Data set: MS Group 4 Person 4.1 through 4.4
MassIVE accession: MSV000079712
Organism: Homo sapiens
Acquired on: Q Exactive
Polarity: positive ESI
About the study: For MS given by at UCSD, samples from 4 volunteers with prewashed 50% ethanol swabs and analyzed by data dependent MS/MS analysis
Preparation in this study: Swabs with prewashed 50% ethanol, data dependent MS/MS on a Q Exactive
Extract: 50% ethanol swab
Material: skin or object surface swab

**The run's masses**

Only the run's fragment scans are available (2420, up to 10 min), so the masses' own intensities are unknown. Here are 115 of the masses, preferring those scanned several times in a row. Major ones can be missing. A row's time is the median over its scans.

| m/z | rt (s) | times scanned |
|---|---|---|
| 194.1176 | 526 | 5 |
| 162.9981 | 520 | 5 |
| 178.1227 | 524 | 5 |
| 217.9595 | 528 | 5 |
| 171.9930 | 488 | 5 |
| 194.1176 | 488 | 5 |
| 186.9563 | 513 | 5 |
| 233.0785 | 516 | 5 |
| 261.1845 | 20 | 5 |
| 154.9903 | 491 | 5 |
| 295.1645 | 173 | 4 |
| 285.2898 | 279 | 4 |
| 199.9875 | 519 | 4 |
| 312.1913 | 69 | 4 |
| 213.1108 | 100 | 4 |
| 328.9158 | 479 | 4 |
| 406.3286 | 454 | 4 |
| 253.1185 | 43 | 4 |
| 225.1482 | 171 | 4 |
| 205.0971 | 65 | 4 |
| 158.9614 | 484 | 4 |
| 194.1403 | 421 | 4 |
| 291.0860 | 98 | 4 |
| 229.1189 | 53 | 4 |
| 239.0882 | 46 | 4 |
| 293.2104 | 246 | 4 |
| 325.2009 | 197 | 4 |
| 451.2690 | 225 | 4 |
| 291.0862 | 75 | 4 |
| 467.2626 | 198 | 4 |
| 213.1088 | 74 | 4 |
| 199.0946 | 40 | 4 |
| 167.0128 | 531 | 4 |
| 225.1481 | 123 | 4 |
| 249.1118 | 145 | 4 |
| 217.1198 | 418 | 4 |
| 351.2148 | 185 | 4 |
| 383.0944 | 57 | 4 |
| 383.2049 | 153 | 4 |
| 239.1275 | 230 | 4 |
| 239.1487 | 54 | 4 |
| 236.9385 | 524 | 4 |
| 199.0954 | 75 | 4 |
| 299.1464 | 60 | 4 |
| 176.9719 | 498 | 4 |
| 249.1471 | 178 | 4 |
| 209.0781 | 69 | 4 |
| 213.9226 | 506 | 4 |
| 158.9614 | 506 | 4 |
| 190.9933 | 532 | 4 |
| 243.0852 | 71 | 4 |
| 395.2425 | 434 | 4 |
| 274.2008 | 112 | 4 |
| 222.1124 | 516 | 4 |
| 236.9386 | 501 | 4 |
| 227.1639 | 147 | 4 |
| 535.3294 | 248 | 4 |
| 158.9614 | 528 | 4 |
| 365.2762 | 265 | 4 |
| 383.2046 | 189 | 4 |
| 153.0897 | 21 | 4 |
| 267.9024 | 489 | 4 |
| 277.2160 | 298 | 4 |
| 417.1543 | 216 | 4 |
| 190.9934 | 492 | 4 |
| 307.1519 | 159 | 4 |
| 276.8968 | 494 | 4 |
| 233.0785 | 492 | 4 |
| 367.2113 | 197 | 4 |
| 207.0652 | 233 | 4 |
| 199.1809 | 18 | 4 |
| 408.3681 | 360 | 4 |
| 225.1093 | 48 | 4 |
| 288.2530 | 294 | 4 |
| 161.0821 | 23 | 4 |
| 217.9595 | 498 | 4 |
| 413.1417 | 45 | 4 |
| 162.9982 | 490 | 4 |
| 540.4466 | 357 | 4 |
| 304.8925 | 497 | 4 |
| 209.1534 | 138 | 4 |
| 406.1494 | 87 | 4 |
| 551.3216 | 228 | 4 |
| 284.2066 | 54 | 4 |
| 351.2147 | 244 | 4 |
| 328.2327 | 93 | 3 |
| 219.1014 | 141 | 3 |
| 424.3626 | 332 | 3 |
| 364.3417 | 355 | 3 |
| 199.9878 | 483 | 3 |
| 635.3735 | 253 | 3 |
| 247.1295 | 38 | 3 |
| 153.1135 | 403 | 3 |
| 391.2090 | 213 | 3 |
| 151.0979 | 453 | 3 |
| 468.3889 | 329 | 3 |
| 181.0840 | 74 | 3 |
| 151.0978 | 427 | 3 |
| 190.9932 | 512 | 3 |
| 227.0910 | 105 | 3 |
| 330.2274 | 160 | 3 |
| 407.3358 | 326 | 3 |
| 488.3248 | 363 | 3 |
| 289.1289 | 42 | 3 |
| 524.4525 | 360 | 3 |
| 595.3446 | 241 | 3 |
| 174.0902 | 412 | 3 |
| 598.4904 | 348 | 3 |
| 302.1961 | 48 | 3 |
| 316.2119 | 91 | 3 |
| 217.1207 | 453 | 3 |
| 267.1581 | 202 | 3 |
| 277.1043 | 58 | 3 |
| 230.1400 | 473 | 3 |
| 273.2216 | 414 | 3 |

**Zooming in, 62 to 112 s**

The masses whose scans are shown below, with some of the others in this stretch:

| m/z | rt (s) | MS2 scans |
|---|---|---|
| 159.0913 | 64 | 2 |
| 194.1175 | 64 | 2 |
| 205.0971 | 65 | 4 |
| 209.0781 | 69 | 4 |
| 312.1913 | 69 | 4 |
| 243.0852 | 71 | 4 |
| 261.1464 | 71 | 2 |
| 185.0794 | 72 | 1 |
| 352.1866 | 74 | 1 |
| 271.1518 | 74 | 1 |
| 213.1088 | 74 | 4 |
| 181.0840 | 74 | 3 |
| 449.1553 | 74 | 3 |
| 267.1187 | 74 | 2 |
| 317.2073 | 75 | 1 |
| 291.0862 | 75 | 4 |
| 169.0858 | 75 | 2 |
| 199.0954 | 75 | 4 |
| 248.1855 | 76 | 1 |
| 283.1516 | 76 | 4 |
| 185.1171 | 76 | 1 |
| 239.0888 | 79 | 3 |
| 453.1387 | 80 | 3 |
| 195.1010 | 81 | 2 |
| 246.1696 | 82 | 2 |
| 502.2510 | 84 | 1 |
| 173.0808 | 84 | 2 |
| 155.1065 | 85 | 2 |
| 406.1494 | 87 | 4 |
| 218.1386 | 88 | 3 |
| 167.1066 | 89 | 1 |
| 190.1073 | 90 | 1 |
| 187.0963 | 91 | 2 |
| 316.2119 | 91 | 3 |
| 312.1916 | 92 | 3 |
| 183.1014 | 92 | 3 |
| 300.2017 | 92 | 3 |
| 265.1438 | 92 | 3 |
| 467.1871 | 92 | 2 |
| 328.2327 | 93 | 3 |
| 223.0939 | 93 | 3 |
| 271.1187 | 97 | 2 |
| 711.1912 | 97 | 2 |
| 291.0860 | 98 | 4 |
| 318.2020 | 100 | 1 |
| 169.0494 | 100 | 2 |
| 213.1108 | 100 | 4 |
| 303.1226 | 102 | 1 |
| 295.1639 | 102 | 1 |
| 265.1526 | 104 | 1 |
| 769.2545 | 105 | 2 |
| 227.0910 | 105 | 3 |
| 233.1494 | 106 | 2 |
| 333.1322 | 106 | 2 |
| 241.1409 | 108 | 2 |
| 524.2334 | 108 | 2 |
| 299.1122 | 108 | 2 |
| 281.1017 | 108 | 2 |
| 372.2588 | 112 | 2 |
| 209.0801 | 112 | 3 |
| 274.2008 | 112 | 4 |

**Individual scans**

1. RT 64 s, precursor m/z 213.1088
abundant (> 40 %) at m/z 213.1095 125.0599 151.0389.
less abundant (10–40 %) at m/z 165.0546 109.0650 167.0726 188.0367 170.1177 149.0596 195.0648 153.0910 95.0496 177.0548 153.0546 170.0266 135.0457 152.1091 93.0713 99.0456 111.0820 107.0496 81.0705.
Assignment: Ion formula probably C9H18NaO4+. The call may need more than this one scan. Some main peaks are unassigned, so the spectrum may be mixed.

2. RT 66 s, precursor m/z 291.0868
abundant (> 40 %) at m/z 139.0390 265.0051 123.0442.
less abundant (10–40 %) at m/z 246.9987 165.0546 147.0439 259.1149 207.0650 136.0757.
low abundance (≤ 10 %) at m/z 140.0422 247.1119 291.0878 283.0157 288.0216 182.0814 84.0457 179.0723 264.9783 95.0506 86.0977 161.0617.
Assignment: [M+H]+ of C15H14O6, probably epicatechin, Oc1cc(O)c2c(c1)OC(c1ccc(O)c(O)c1)C(O)C2. (p = 0.87). Class: Flavonoids.
Candidates for C15H14O6 [M+H]+, with the chance of each:
- 0.87 epicatechin, Oc1cc(O)c2c(c1)OC(c1ccc(O)c(O)c1)C(O)C2
- 0.13 something else
Peak assignments:
- 123.0442 C7H7O2+
- 139.0390 C7H7O3+
- 147.0439 C9H7O2+
- 165.0546 C9H9O3+
- 207.0650 C11H11O4+ loss of C4H4O2
- 291.0878 C15H15O6+ (precursor)

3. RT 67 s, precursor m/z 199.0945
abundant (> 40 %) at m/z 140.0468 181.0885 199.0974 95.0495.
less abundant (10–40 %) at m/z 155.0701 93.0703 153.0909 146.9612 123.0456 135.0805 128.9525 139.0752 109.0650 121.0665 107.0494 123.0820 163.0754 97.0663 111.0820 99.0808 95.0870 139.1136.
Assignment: By mass alone: 155.0701 C8H11O3+, 99.0808 C6H11O+.

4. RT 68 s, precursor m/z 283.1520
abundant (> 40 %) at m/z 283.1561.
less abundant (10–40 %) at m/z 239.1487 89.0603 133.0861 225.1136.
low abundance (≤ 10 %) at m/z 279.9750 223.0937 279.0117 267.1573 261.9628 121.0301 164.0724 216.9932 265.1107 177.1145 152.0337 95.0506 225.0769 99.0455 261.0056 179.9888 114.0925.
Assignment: By mass alone: 133.0861 C6H13O3+, 89.0603 C4H9O2+. Possible markers: 133.0861 (polyethylene glycol unit), 89.0603 (polyethylene glycol unit).

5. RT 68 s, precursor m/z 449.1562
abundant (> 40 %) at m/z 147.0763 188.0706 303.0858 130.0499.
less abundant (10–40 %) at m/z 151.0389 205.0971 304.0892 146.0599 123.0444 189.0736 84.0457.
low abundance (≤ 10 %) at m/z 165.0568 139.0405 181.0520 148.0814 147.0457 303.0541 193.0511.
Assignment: Likely formula C21H24N2O9 ([M+H]+, ion C21H25N2O9+). (p = 0.84).
Candidates for C21H24N2O9 [M+H]+, with the chance of each:
- 0.15 NC(=O)CCC(NCc1c(O)cc(O)c2c1OC(c1ccc(O)c(O)c1)C(O)C2)C(=O)O (in silico)
- 0.85 something else
Peak assignments:
- 123.0444 C7H7O2+
- 130.0499 C5H8NO3+
- 146.0599 C9H8NO+
- 147.0763 C5H11N2O3+
- 151.0389 C8H7O3+
- 188.0706 C11H10NO2+
- 205.0971 C11H13N2O2+
- 303.0858 C16H15O6+

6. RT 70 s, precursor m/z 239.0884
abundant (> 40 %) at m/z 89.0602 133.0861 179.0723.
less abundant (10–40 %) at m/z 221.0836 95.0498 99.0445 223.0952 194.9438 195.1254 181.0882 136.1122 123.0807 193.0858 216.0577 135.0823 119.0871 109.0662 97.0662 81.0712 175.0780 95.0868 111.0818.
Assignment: By mass alone: 133.0861 C6H13O3+, 123.0807 C8H11O+, 99.0445 C5H7O2+, 95.0498 C6H7O+, 89.0602 C4H9O2+. Possible markers: 133.0861 (polyethylene glycol unit), 89.0602 (polyethylene glycol unit).

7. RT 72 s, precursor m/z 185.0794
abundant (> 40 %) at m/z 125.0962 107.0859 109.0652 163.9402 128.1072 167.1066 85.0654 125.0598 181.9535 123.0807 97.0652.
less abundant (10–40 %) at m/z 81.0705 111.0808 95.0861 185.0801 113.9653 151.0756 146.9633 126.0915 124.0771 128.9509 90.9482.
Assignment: By mass alone: 125.0962 C8H13O+, 125.0598 C7H9O2+, 123.0807 C8H11O+, 111.0808 C7H11O+, 109.0652 C7H9O+, 107.0859 C8H11+, 97.0652 C6H9O+, 95.0861 C7H11+, 85.0654 C5H9O+.

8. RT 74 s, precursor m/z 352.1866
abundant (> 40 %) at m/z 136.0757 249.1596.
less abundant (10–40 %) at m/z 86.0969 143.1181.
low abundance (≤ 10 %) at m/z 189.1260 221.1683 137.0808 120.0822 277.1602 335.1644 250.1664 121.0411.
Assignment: [M+H]+ of C17H25N3O5; a weak lead is Tyr-Leu-Gly, CC(C)CC(NC(=O)C(N)Cc1ccc(O)cc1)C(=O)NCC(=O)O or something close to it. (p = 0.52).
Candidates for C17H25N3O5 [M+H]+, with the chance of each:
- 0.40 Tyr-Leu-Gly, CC(C)CC(NC(=O)C(N)Cc1ccc(O)cc1)C(=O)NCC(=O)O
- 0.11 Tyr-Ile-Gly, CCC(C)C(NC(=O)C(N)Cc1ccc(O)cc1)C(=O)NCC(=O)O
- 0.49 something else
Peak assignments:
- 86.0969 C5H12N+
- 136.0757 C8H10NO+
- 143.1181 C7H15N2O+
- 249.1596 C14H21N2O2+

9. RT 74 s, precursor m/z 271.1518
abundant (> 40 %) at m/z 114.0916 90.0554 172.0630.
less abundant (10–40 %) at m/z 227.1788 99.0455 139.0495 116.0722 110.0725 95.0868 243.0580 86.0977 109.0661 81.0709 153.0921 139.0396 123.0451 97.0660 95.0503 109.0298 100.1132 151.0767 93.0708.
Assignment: By mass alone: 114.0916 C6H12NO+, 90.0554 C3H8NO2+.

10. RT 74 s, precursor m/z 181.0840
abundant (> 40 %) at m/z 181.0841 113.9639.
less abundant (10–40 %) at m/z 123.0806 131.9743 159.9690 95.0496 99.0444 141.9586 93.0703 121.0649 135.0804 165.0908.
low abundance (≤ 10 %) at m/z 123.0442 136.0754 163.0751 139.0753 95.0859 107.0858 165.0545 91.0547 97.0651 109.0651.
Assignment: Ion formula probably C8H14NaO3+. The call may need more than this one scan.

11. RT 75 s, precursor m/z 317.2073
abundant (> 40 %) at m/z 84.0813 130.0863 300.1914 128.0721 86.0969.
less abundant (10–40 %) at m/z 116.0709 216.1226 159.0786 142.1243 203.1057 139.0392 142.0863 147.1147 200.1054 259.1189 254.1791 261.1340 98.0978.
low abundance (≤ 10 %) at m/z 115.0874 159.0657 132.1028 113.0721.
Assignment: By mass alone: 142.0863 C7H12NO2+, 139.0392 C7H7O3+, 130.0863 C6H12NO2+, 116.0709 C5H10NO2+, 86.0969 C5H12N+, 84.0813 C5H10N+. Possible markers: 86.0969 (leucine or isoleucine immonium), 84.0813 (lysine or pipecolate immonium).

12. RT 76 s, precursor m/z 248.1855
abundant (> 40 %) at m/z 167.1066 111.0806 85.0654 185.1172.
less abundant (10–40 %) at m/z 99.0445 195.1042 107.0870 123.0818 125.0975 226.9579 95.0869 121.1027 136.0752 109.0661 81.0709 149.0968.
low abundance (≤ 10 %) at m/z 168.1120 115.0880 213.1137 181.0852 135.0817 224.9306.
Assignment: Likely formula C12H22O4 ([M+NH4]+, ion C12H26NO4+). (p = 0.82).
Peak assignments:
- 85.0654 C5H9O+
- 99.0445 C5H7O2+
- 111.0806 C7H11O+
- 149.0968 C10H13O+
- 167.1066 C10H15O2+
- 185.1172 C10H17O3+

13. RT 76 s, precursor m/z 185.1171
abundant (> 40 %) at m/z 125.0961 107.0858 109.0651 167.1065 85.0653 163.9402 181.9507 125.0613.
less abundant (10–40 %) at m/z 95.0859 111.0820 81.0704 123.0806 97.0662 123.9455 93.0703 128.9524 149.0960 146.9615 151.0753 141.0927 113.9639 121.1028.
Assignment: Likely formula C10H16O3 ([M+H]+, ion C10H17O3+).

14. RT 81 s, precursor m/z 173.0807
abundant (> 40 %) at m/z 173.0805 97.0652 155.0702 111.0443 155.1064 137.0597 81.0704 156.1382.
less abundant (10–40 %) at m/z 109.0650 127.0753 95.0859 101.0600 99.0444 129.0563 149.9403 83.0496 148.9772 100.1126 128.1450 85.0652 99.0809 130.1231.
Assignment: Composition C8H13O4+; not identified further. (p = 0.98).
Peak assignments:
- 81.0704 C6H9+ loss of C2H4O4
- 83.0496 C5H7O+ loss of C3H6O3
- 85.0652 C5H9O+ loss of C3H4O3
- 95.0859 C7H11+ loss of CH2O4
- 97.0652 C6H9O+ loss of C2H4O3
- 99.0444 C5H7O2+ loss of C3H6O2
- 99.0809 C6H11O+ loss of C2H2O3
- 101.0600 C5H9O2+ loss of C3H4O2
- 109.0650 C7H9O+ loss of CH2O2 + H2O
- 111.0443 C6H7O2+ loss of C2H6O2
- 127.0753 C7H11O2+ loss of CH2O2
- 137.0597 C8H9O2+ loss of 2 H2O
- 155.0702 C8H11O3+ loss of H2O
- 173.0805 C8H13O4+ (precursor)

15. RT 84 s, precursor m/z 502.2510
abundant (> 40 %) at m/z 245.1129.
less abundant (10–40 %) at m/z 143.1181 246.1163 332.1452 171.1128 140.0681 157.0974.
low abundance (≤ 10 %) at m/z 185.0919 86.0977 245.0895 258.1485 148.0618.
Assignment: Likely formula C21H35N5O9 ([M+H]+, ion C21H36N5O9+). (p = 0.99). Class: Polypeptides.
Peak assignments:
- 143.1181 C7H15N2O+
- 148.0618 C6H6N5+
- 157.0974 C7H13N2O2+
- 171.1128 C8H15N2O2+
- 185.0919 C8H13N2O3+
- 245.1129 C10H17N2O5+
- 258.1485 C16H20NO2+
- 332.1452 C13H22N3O7+

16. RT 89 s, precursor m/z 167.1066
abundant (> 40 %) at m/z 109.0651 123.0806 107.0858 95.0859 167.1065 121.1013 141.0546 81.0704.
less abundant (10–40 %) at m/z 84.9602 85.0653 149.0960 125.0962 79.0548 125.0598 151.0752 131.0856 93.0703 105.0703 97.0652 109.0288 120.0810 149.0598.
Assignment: Formula only (level 4): ion C10H15O2+; adduct uncertain.
Peak assignments:
- 79.0548 C6H7+ loss of C4H8O2
- 81.0704 C6H9+ loss of C4H6O2
- 85.0653 C5H9O+ loss of C5H6O
- 93.0703 C7H9+ loss of C3H6O2
- 95.0859 C7H11+ loss of C3H4O2
- 97.0652 C6H9O+ loss of C4H6O
- 105.0703 C8H9+ loss of C2H6O2
- 107.0858 C8H11+ loss of C2H4O2
- 109.0288 C6H5O2+ loss of C4H10
- 109.0651 C7H9O+ loss of C3H6O
- 121.1013 C9H13+ loss of CH2O2
- 123.0806 C8H11O+ loss of C2H4O
- 125.0598 C7H9O2+ loss of C3H6
- 125.0962 C8H13O+ loss of C2H2O
- 131.0856 C10H11+ loss of 2 H2O
- 149.0960 C10H13O+ loss of H2O
- 151.0752 C9H11O2+ loss of CH4
- 167.1065 C10H15O2+ (precursor)

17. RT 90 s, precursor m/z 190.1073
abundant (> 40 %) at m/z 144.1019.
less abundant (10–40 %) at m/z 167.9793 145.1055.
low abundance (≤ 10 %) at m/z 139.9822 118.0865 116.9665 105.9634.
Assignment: Composition C8H16NO4+; not identified further. (p = 1.00). Class: Carboxylic acids and derivatives.
Peak assignments:
- 118.0865 C5H12NO2+ loss of C3H4O2
- 144.1019 C7H14NO2+ loss of CH2O2

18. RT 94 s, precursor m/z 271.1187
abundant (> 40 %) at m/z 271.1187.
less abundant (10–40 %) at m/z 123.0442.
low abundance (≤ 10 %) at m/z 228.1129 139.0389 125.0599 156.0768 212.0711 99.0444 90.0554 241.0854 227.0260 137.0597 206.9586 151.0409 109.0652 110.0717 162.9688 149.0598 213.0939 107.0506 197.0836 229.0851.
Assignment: C14H15N4O2+ fits the precursor's mass; [M+H]+ of C14H14N4O2. Structure not assigned.
Peak assignments:
- 90.0554 C3H8NO2+
- 99.0444 C5H7O2+
- 109.0652 C7H9O+
- 110.0717 C5H8N3+
- 123.0442 C7H7O2+
- 125.0599 C7H9O2+
- 137.0597 C8H9O2+
- 149.0598 C9H9O2+
- 156.0768 C6H10N3O2+
- 197.0836 C13H11NO+•
- 212.0711 C13H10NO2+ loss of CH5N3
- 228.1129 C13H14N3O+ loss of HNCO
- 229.0851 C12H11N3O2+•
- 241.0854 C13H11N3O2+•
- 271.1187 C14H15N4O2+ (precursor)

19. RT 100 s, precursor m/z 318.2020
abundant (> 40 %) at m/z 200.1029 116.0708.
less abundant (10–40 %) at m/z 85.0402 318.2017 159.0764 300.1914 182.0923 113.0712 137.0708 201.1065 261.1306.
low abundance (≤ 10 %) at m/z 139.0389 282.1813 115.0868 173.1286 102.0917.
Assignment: Ion formula probably C14H28N3O5+. (p = 0.61).
Peak assignments:
- 85.0402 C3H5N2O+
- 102.0917 C5H12NO+
- 113.0712 C5H9N2O+
- 115.0868 C5H11N2O+
- 116.0708 C5H10NO2+
- 137.0708 C7H9N2O+
- 139.0389 C7H7O3+
- 159.0764 C6H11N2O3+
- 173.1286 C8H17N2O2+
- 200.1029 C8H14N3O3+
- 282.1813 C14H24N3O3+ loss of 2 H2O
- 300.1914 C14H26N3O4+ loss of H2O
- 318.2017 C14H28N3O5+ (precursor)

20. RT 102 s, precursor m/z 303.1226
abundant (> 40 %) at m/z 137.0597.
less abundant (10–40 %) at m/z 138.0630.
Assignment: Likely formula C17H18O5 ([M+H]+, ion C17H19O5+). (p = 0.98).
Peak assignments:
- 137.0597 C8H9O2+

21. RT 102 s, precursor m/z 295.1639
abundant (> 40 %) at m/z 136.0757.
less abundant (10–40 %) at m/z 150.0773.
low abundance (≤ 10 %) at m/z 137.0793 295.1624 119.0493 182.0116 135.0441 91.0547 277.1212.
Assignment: Formula C15H22N2O4, ion [M+H]+. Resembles H-Tyr-Leu-OH (CC(C)CC(NC(=O)C(N)Cc1ccc(O)cc1)C(=O)O) but not peak for peak; possibly an isomer. The isomer H-Tyr-Ile-OH (CCC(C)C(NC(=O)C(N)Cc1ccc(O)cc1)C(=O)O) fits about as well. (Organic acids and derivatives > Carboxylic acids and derivatives).
Peak assignments:
- 91.0547 C7H7+
- 119.0493 C8H7O+
- 136.0757 C8H10NO+
- 295.1624 C15H23N2O4+ (precursor)

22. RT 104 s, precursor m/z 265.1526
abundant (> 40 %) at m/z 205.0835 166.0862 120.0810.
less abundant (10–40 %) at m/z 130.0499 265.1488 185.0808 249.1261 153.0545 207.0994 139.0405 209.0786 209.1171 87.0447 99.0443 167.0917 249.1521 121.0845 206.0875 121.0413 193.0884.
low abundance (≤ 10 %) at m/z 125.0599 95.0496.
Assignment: By mass alone: 153.0545 C8H9O3+, 130.0499 C5H8NO3+, 125.0599 C7H9O2+, 99.0443 C5H7O2+, 95.0496 C6H7O+, 87.0447 C4H7O2+.

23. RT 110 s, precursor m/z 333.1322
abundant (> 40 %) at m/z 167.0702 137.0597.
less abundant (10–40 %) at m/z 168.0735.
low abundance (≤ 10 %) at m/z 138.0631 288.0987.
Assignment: Level 3: related to the [M+H]+ ion of Epiafzelechin Trimethyl Ether, COc1ccc(C2Oc3cc(OC)cc(OC)c3CC2O)cc1, with +O (+15.9949 Da). Ion C18H21O6+, neutral C18H20O6. The scaffold is a hypothesis.
Peak assignments:
- 137.0597 C8H9O2+
- 167.0702 C9H11O3+

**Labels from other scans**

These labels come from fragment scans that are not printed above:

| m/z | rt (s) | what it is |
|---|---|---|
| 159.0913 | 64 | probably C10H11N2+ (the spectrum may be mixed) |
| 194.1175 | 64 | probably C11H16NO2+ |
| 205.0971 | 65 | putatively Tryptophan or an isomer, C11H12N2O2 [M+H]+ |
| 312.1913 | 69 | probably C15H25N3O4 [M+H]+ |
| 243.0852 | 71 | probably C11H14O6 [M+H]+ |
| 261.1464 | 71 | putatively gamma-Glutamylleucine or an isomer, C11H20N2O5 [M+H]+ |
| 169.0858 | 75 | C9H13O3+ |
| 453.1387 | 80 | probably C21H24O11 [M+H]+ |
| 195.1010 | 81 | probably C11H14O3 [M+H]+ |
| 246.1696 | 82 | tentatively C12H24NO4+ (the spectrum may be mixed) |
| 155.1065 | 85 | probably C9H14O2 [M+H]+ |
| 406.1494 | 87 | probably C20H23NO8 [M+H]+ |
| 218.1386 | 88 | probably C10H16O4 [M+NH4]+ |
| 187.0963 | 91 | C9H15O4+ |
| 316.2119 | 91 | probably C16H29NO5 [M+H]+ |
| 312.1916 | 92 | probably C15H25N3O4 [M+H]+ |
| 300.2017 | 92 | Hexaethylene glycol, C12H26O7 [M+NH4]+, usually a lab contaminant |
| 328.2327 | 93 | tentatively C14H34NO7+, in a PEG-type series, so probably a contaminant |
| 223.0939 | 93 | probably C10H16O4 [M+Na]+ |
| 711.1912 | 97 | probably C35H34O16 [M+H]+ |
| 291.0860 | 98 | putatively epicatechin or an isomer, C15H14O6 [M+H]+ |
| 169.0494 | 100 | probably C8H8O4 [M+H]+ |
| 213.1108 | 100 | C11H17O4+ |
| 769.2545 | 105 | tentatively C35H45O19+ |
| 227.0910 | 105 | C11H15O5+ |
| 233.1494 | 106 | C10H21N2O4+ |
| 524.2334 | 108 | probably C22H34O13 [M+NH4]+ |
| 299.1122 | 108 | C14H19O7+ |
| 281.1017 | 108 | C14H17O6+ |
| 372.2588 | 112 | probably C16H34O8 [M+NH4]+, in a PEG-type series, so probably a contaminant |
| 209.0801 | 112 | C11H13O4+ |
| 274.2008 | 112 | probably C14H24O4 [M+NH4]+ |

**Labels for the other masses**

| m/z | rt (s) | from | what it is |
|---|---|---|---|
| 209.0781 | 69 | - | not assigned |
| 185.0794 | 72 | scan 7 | not assigned |
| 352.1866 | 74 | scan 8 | tentatively Tyr-Leu-Gly or an isomer, C17H25N3O5 [M+H]+ |
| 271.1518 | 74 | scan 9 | not assigned |
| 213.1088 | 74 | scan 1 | tentatively C9H18NaO4+ (the spectrum may be mixed) |
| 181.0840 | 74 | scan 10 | tentatively C8H14NaO3+ |
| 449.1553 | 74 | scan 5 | probably C21H24N2O9 [M+H]+ |
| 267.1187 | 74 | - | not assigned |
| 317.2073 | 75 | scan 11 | not assigned |
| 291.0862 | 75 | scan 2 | likely epicatechin, C15H14O6 [M+H]+ |
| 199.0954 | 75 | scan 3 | not assigned |
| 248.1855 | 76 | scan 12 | probably C12H22O4 [M+NH4]+ |
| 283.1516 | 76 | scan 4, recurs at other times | not assigned (perhaps background, or a peak's tail) |
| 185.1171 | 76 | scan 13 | probably C10H16O3 [M+H]+ |
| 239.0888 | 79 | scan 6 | not assigned |
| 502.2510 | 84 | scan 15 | probably C21H35N5O9 [M+H]+ |
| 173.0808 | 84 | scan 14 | C8H13O4+ |
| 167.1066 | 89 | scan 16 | C10H15O2+ |
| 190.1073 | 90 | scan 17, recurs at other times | C8H16NO4+ (perhaps background, or a peak's tail) |
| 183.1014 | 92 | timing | probably [M+H-H2O]+ of the molecule that gives 218.1386 (C10H16O4) |
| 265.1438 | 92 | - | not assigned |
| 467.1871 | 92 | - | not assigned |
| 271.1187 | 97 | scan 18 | probably C14H14N4O2 [M+H]+ |
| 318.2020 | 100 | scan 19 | tentatively C14H28N3O5+ |
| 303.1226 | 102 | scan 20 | probably C17H18O5 [M+H]+ |
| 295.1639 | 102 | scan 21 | tentatively H-Tyr-Leu-OH or an isomer, C15H22N2O4 [M+H]+ |
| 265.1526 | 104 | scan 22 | not assigned |
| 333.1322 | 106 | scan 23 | probably C18H20O6 [M+H]+ |
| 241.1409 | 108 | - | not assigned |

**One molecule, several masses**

- At 88 s, 2 masses probably come from one molecule, C10H16O4: 218.1386 [M+NH4]+ and 183.1014 [M+H-H2O]+.